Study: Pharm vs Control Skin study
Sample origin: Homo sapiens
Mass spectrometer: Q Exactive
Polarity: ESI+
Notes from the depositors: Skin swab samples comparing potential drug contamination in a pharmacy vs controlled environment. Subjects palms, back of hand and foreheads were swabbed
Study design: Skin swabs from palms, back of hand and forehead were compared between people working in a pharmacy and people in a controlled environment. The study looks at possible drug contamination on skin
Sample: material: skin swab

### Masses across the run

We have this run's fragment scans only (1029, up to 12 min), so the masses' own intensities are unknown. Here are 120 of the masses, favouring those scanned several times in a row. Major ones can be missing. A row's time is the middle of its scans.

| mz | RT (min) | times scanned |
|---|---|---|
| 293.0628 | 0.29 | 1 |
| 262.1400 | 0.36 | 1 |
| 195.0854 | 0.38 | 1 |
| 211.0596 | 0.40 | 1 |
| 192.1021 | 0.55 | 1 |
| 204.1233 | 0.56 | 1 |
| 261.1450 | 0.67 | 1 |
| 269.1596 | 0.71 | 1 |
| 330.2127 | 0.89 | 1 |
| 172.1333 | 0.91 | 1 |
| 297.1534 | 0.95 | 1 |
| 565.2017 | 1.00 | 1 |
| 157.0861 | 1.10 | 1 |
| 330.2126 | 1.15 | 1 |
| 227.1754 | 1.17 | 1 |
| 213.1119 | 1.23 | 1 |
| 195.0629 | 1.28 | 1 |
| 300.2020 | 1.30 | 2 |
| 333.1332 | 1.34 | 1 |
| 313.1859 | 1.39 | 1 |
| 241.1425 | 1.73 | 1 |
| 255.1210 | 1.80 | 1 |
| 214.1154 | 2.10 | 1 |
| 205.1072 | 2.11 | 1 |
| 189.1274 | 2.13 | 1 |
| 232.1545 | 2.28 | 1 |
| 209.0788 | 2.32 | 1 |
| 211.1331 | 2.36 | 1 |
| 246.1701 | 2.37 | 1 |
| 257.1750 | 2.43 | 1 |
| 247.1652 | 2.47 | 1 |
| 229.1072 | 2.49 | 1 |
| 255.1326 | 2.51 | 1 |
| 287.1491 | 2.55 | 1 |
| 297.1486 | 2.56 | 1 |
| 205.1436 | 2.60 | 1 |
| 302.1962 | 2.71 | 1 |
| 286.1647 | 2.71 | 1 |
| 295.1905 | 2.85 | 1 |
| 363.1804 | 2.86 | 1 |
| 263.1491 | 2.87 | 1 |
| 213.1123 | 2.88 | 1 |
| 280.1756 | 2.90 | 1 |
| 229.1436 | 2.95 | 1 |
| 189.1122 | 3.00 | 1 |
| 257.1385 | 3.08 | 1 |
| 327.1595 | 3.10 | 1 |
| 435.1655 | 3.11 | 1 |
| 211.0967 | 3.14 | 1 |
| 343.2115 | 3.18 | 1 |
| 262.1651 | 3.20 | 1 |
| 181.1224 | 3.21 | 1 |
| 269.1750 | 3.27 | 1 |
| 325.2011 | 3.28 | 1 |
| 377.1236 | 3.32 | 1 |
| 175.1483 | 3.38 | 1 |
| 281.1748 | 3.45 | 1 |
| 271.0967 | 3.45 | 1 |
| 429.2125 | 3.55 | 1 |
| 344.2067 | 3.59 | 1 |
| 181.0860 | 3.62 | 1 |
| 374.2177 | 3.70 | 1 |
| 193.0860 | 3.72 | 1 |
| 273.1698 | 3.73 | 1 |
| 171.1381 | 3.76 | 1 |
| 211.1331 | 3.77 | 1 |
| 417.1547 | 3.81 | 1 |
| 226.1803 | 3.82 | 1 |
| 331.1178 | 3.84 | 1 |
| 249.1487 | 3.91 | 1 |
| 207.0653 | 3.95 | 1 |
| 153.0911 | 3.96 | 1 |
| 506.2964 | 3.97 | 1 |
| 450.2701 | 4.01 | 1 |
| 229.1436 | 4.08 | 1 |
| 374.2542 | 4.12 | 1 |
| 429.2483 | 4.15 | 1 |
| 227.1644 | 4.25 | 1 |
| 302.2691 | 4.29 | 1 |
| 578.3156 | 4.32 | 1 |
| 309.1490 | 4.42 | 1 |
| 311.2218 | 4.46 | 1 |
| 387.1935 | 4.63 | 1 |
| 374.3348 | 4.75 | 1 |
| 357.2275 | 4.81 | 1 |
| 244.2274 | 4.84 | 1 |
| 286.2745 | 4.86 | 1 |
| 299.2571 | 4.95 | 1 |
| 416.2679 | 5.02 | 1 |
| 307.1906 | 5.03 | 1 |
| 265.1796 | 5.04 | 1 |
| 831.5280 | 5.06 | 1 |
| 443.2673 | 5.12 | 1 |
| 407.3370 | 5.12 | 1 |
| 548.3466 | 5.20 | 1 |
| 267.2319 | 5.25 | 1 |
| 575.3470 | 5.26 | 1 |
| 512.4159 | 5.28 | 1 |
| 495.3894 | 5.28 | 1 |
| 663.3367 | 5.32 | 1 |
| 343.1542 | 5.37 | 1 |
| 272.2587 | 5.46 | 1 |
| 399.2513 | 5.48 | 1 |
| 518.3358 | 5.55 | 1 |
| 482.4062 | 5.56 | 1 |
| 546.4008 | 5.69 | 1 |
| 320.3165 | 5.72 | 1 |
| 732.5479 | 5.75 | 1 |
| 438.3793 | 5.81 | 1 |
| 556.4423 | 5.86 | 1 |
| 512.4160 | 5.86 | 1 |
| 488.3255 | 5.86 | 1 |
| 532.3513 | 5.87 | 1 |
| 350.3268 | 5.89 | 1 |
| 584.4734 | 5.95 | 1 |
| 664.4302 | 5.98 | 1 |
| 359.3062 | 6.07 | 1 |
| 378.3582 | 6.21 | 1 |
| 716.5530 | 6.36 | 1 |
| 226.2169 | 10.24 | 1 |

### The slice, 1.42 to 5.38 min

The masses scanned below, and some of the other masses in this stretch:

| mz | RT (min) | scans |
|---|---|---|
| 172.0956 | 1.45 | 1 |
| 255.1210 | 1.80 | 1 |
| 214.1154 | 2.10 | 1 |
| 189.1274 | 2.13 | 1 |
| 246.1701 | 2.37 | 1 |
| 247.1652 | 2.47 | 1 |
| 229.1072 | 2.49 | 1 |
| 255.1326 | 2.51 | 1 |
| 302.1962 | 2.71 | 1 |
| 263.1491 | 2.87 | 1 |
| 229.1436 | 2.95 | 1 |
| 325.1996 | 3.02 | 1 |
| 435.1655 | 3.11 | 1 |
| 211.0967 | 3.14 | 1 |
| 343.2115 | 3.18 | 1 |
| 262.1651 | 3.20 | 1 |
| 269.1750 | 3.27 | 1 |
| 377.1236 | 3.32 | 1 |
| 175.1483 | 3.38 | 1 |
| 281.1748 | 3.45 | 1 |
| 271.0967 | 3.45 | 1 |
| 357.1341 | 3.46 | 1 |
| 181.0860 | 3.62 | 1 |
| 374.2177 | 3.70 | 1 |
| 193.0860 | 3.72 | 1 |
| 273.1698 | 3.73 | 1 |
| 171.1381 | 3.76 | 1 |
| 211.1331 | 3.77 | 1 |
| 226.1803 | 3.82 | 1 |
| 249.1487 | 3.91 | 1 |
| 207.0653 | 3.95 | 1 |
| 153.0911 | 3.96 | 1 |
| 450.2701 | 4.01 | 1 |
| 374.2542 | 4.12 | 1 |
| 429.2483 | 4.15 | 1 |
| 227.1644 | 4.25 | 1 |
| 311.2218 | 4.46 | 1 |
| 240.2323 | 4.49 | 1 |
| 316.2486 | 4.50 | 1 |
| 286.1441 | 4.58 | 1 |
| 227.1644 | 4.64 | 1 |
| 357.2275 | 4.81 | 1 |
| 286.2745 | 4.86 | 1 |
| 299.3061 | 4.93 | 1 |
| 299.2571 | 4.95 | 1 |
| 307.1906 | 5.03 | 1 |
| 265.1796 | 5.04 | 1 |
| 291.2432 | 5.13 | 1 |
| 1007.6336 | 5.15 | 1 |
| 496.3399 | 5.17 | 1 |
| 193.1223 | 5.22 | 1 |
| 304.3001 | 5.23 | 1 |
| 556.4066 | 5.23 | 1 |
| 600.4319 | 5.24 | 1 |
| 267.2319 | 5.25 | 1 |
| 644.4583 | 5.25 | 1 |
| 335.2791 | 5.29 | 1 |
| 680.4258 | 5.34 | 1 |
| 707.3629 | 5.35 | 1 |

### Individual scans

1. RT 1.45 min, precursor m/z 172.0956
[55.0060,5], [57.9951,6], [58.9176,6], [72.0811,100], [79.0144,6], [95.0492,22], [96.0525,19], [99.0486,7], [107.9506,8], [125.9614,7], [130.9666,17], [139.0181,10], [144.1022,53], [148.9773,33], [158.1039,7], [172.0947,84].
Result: Small ions: 144.1022 C7H14NO2+, 95.0492 C6H7O+, 72.0811 C4H10N+. No confident formula. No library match.

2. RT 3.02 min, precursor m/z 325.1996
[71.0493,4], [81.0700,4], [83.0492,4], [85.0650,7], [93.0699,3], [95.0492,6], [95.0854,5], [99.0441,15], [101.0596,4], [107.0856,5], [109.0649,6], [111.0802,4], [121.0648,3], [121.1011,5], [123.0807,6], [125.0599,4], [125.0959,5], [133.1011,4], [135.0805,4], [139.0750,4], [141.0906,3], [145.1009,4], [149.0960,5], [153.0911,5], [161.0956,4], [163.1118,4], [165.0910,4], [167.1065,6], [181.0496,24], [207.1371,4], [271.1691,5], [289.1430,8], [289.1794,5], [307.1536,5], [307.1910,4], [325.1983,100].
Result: Precursor loses 2 H2O to 289.1794, 3 H2O to 271.1691. Small ions: 123.0807 C8H11O+, 109.0649 C7H9O+, 99.0441 C5H7O2+, 95.0492 C6H7O+, 85.0650 C5H9O+. No confident formula. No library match.

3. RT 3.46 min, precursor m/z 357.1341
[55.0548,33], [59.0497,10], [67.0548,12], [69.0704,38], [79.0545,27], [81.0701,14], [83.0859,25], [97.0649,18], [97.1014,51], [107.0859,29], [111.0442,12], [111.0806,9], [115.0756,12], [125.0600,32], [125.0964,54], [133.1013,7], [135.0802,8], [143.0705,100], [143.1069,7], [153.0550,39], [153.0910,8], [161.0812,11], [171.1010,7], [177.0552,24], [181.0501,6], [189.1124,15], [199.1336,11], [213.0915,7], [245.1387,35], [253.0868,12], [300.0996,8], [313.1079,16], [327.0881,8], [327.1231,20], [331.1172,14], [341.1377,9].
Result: Precursor loses CH2O to 327.1231. Best ion formula, uncertain: C20H21O6+. A better scan would help confirm this.
Candidates for C20H20O6 [M+H]+, with the chance of each:
  27% Balanophonin, COc1cc(C2Oc3c(OC)cc(C=CC=O)cc3C2CO)ccc1O
  3% COc1cc2c(cc1O)-c1c(OC)cc(C=CC=O)cc1C(CO)C2O
  70% none of these

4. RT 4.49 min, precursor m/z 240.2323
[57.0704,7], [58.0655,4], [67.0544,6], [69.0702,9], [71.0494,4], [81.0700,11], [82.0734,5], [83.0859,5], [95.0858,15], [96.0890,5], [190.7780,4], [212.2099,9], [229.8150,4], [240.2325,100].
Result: Likely formula C15H29NO ([M+H]+, ion C15H30NO+).

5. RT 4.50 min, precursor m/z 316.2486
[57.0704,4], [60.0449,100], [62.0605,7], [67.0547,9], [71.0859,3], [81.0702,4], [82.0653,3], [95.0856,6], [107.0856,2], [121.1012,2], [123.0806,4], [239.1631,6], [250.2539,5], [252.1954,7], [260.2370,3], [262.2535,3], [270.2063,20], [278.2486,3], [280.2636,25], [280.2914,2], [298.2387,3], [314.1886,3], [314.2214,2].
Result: Assigned product ions: 270.2063 C15H28NO3+, 60.0449 C2H6NO+. Ion formula C17H34NO4+; adduct and structure open.

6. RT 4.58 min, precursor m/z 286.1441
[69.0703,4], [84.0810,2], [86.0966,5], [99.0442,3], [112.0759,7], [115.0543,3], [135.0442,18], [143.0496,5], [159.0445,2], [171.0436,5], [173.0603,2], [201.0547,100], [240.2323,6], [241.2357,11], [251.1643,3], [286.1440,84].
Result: Putatively Piperine (C17H19NO3, [M+H]+): O=C(C=CC=Cc1ccc2c(c1)OCO2)N1CCCCC1

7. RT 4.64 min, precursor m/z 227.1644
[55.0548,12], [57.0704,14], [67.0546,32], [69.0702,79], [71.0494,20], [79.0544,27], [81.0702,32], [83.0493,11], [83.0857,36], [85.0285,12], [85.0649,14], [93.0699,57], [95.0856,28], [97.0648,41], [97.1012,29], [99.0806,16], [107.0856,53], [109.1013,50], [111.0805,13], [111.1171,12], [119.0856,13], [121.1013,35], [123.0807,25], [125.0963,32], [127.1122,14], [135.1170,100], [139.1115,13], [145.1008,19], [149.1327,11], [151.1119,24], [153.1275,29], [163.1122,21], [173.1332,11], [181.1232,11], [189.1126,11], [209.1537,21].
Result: Peaks explained: 135.1170 C10H15+, 93.0699 C7H9+, 69.0702 C5H9+. Level 3: related to the [M+H-H2O]+ ion of 10-Hydroxydecanoic acid, O=C(O)CCCCCCCCCO, with +C3H4O (+56.0262 Da). Ion formula C13H23O3+. The link is tentative.

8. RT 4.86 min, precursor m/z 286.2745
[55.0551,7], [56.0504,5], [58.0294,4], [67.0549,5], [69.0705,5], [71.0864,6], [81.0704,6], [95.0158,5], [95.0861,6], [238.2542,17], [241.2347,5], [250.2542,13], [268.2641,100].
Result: Likely formula C17H35NO2 ([M+H]+, ion C17H36NO2+). Likely class: Organooxygen compounds.

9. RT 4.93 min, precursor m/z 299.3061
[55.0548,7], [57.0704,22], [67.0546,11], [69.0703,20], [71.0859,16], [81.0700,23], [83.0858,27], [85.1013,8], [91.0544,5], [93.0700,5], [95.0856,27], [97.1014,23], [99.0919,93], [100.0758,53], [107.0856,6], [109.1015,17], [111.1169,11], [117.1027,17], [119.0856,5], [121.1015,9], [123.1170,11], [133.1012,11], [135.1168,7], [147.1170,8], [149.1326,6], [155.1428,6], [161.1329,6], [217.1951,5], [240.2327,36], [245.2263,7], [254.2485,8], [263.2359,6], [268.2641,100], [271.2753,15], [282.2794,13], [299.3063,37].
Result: Likely formula C18H38N2O ([M+H]+, ion C18H39N2O+).
Candidates for C18H38N2O [M+H]+, with the chance of each:
  18% N-[3-(methylamino)propyl]tetradecanamide, CCCCCCCCCCCCCC(=O)NCCCNC
  82% none of these

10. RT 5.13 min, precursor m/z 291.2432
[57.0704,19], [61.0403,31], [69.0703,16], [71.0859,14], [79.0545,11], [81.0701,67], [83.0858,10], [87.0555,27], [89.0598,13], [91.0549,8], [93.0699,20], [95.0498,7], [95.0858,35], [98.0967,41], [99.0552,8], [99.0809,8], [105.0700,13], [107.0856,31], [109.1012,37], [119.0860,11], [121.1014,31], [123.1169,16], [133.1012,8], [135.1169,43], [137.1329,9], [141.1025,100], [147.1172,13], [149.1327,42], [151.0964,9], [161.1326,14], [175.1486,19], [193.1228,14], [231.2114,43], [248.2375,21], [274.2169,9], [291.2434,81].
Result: Assigned product ions: 231.2114 C17H27+, 141.1025 C7H13N2O+, 135.1169 C10H15+, 81.0701 C6H9+. Best ion formula, uncertain: C18H31N2O+.

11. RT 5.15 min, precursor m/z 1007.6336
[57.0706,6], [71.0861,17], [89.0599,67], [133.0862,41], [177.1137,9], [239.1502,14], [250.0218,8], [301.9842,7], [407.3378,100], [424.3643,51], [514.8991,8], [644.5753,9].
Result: Small ions: 133.0862 C6H13O3+, 89.0599 C4H9O2+, 71.0861 C5H11+. Often a marker: 133.0862 (polyethylene glycol unit), 89.0599 (polyethylene glycol unit); isomers are possible. No confident formula. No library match.

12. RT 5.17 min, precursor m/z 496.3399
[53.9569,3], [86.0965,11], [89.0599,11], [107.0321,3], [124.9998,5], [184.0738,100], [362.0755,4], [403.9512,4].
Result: Ion formula C24H51NO7P+; adduct and structure open.

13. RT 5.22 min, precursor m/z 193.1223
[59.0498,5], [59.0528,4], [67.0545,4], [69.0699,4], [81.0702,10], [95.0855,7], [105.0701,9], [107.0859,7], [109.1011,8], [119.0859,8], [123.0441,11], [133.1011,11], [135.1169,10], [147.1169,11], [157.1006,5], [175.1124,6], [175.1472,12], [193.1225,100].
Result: Precursor loses H2O to 175.1124, 2 H2O to 157.1006, CH2O2 to 147.1169, C2H4O2 to 133.1011. Ion formula C12H17O2+; adduct and structure open.

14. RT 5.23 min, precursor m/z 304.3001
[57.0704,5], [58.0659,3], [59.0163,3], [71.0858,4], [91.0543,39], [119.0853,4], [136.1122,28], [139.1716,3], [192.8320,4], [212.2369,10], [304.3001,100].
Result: Assigned product ions: 136.1122 C9H14N+, 91.0543 C7H7+. Likely formula C21H38N ([M]+, ion C21H38N+).

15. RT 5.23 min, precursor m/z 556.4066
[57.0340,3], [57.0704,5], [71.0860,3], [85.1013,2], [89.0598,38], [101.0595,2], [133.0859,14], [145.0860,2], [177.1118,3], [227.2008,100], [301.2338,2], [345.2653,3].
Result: Likely formula C27H54O10 ([M+NH4]+, ion C27H58NO10+).
Candidates for C27H54O10 [M+NH4]+, with the chance of each:
  9% CCCCCCCCCCCC(=O)OCCOCC(O)COCCOCCOCCOCCOCCO (in silico)
  7% CCCCCCCCCCCC(=O)OCCOCCOCC(O)COCCOCCOCCOCCO (in silico)
  84% none of these

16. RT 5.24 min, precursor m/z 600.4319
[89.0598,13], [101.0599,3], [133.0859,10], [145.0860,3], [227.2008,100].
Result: Assigned ions: 227.2008 C14H27O2+, 133.0859 C6H13O3+, 89.0598 C4H9O2+. Likely formula C29H58O11 ([M+NH4]+, ion C29H62NO11+).
Candidates for C29H58O11 [M+NH4]+, with the chance of each:
  5% CCCCCCCCCCCC(=O)OCCOCCOCCOCCOCC(O)COCCOCCOCCO (in silico)
  4% CCCCCCCCCCCC(=O)OCCOCC(O)COCCOCCOCCOCCOCCOCCO (in silico)
  3% CCCCCCCCCCCC(=O)OCCOCCOCCOCCOCCOCCOCCOCC(O)CO (in silico)
  3% CCCCCCCCCCCC(=O)OCCOCCOCCOCC(O)COCCOCCOCCOCCO (in silico)
  85% none of these

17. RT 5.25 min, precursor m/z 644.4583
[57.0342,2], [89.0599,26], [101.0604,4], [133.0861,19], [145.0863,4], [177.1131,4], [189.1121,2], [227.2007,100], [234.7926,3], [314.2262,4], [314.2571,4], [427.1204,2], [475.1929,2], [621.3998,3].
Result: Assigned ions: 227.2007 C14H27O2+, 133.0861 C6H13O3+, 89.0599 C4H9O2+. Likely formula C31H62O12 ([M+NH4]+, ion C31H66NO12+).
Candidates for C31H62O12 [M+NH4]+, with the chance of each:
  21% CCCCCCCCCCCC(=O)OCCOCCOCCOCCOCCOCCOCCOCCOCC(O)CO
  6% CCCCCCCCCCCC(=O)OCCOCCOCCOCCOCC(O)COCCOCCOCCOCCO (in silico)
  5% CCCCCCCCCCCC(=O)OCCOCC(O)COCCOCCOCCOCCOCCOCCOCCO (in silico)
  68% none of these

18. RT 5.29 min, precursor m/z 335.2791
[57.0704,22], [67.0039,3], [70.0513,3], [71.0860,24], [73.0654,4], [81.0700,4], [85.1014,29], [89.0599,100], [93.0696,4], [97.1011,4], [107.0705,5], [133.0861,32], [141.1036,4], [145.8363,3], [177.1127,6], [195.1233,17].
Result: Peaks explained: 85.1014 C6H13+, 71.0860 C5H11+. Ion formula C18H39O5+; adduct and structure open.

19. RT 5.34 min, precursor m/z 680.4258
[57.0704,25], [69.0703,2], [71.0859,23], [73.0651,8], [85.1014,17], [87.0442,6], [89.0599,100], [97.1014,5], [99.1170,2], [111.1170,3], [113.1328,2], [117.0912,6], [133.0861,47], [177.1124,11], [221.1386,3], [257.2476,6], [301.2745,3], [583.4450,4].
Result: Tentatively CCCCCCCCCCCCOCCOCCOCCOCCOCCOCCOCCOCCOCCOS(=O)(=O)O or a related isomer (C30H62O13S, [M+NH4]+).

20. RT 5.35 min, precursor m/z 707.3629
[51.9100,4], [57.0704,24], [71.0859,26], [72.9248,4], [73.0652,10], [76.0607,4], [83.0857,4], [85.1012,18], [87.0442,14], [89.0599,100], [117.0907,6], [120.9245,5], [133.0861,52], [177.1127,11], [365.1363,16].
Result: Appears at about the same time as scan 19, and the two masses fit one molecule, C30H62O13S, as [M+NH4]+ there and [M+2Na-H]+ here. From this scan alone: Small ions: 133.0861 C6H13O3+, 89.0599 C4H9O2+, 85.1012 C6H13+, 71.0859 C5H11+, 57.0704 C4H9+. Often a marker: 133.0861 (polyethylene glycol unit), 89.0599 (polyethylene glycol unit); isomers are possible. Tentative formulas, best first: C35H56NaO13+ 0.17. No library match.

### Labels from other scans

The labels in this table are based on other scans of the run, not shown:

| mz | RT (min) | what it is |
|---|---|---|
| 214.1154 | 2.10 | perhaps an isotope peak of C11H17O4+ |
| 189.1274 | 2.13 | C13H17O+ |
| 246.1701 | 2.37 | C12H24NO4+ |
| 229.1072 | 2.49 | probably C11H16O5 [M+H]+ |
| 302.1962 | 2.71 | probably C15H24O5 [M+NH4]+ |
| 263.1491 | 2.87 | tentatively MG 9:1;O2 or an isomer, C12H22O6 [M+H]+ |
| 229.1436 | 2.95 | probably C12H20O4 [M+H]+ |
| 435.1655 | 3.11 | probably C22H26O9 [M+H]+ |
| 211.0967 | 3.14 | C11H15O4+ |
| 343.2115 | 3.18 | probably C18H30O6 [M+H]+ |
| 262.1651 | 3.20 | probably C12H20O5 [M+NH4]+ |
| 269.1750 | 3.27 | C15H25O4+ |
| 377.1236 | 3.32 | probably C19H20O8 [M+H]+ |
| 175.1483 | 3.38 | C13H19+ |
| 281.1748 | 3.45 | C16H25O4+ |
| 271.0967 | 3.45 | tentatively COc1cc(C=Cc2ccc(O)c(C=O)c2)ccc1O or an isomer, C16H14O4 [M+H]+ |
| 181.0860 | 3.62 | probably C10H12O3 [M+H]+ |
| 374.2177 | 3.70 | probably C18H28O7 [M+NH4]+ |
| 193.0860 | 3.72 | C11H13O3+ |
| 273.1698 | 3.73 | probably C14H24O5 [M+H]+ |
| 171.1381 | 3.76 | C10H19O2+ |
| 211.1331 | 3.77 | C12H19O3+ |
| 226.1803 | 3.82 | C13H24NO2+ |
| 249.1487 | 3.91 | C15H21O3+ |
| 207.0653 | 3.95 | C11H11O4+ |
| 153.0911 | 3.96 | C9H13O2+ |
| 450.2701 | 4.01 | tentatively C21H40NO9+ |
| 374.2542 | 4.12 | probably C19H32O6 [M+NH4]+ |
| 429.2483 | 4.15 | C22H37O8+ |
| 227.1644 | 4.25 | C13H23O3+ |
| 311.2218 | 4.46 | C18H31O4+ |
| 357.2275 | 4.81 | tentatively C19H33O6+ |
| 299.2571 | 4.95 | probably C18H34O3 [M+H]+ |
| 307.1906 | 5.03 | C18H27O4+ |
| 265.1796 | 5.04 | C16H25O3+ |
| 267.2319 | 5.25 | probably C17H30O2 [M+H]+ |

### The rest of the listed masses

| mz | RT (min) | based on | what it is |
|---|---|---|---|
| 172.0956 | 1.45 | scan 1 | no label |
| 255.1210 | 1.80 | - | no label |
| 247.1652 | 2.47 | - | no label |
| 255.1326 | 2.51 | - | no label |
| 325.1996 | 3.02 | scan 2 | no label |
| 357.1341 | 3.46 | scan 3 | tentatively C20H21O6+ |
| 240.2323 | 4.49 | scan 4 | probably C15H29NO [M+H]+ |
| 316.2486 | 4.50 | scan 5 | C17H34NO4+ |
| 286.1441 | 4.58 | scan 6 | putatively Piperine, C17H19NO3 [M+H]+ |
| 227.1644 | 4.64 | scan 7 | C13H23O3+ |
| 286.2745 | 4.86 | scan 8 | probably C17H35NO2 [M+H]+ |
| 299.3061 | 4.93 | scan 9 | probably C18H38N2O [M+H]+ |
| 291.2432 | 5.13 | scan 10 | tentatively C18H31N2O+ |
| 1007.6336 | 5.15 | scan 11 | no label |
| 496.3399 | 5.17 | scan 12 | C24H51NO7P+ |
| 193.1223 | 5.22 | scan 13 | C12H17O2+ |
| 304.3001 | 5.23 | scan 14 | probably C21H38N [M]+ |
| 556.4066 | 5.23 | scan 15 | probably C27H54O10 [M+NH4]+ |
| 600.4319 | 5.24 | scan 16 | probably C29H58O11 [M+NH4]+ |
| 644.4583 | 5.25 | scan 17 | probably C31H62O12 [M+NH4]+ |
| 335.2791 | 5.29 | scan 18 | C18H39O5+ |
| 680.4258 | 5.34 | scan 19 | tentatively CCCCCCCCCCCCOCCOCCOCCOCCOCCOCCOCCOCCOCCOS(=O)(=O)O or an isomer, C30H62O13S [M+NH4]+, usually a lab contaminant |
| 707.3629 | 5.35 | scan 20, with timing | probably [M+2Na-H]+ of the molecule that gives 680.4258 (C30H62O13S), usually a lab contaminant |

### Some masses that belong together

- At 5.34 min, 2 masses probably come from one molecule, tentatively CCCCCCCCCCCCOCCOCCOCCOCCOCCOCCOCCOCCOCCOS(=O)(=O)O or an isomer (C30H62O13S), usually a lab contaminant: 680.4258 [M+NH4]+ and 707.3629 [M+2Na-H]+.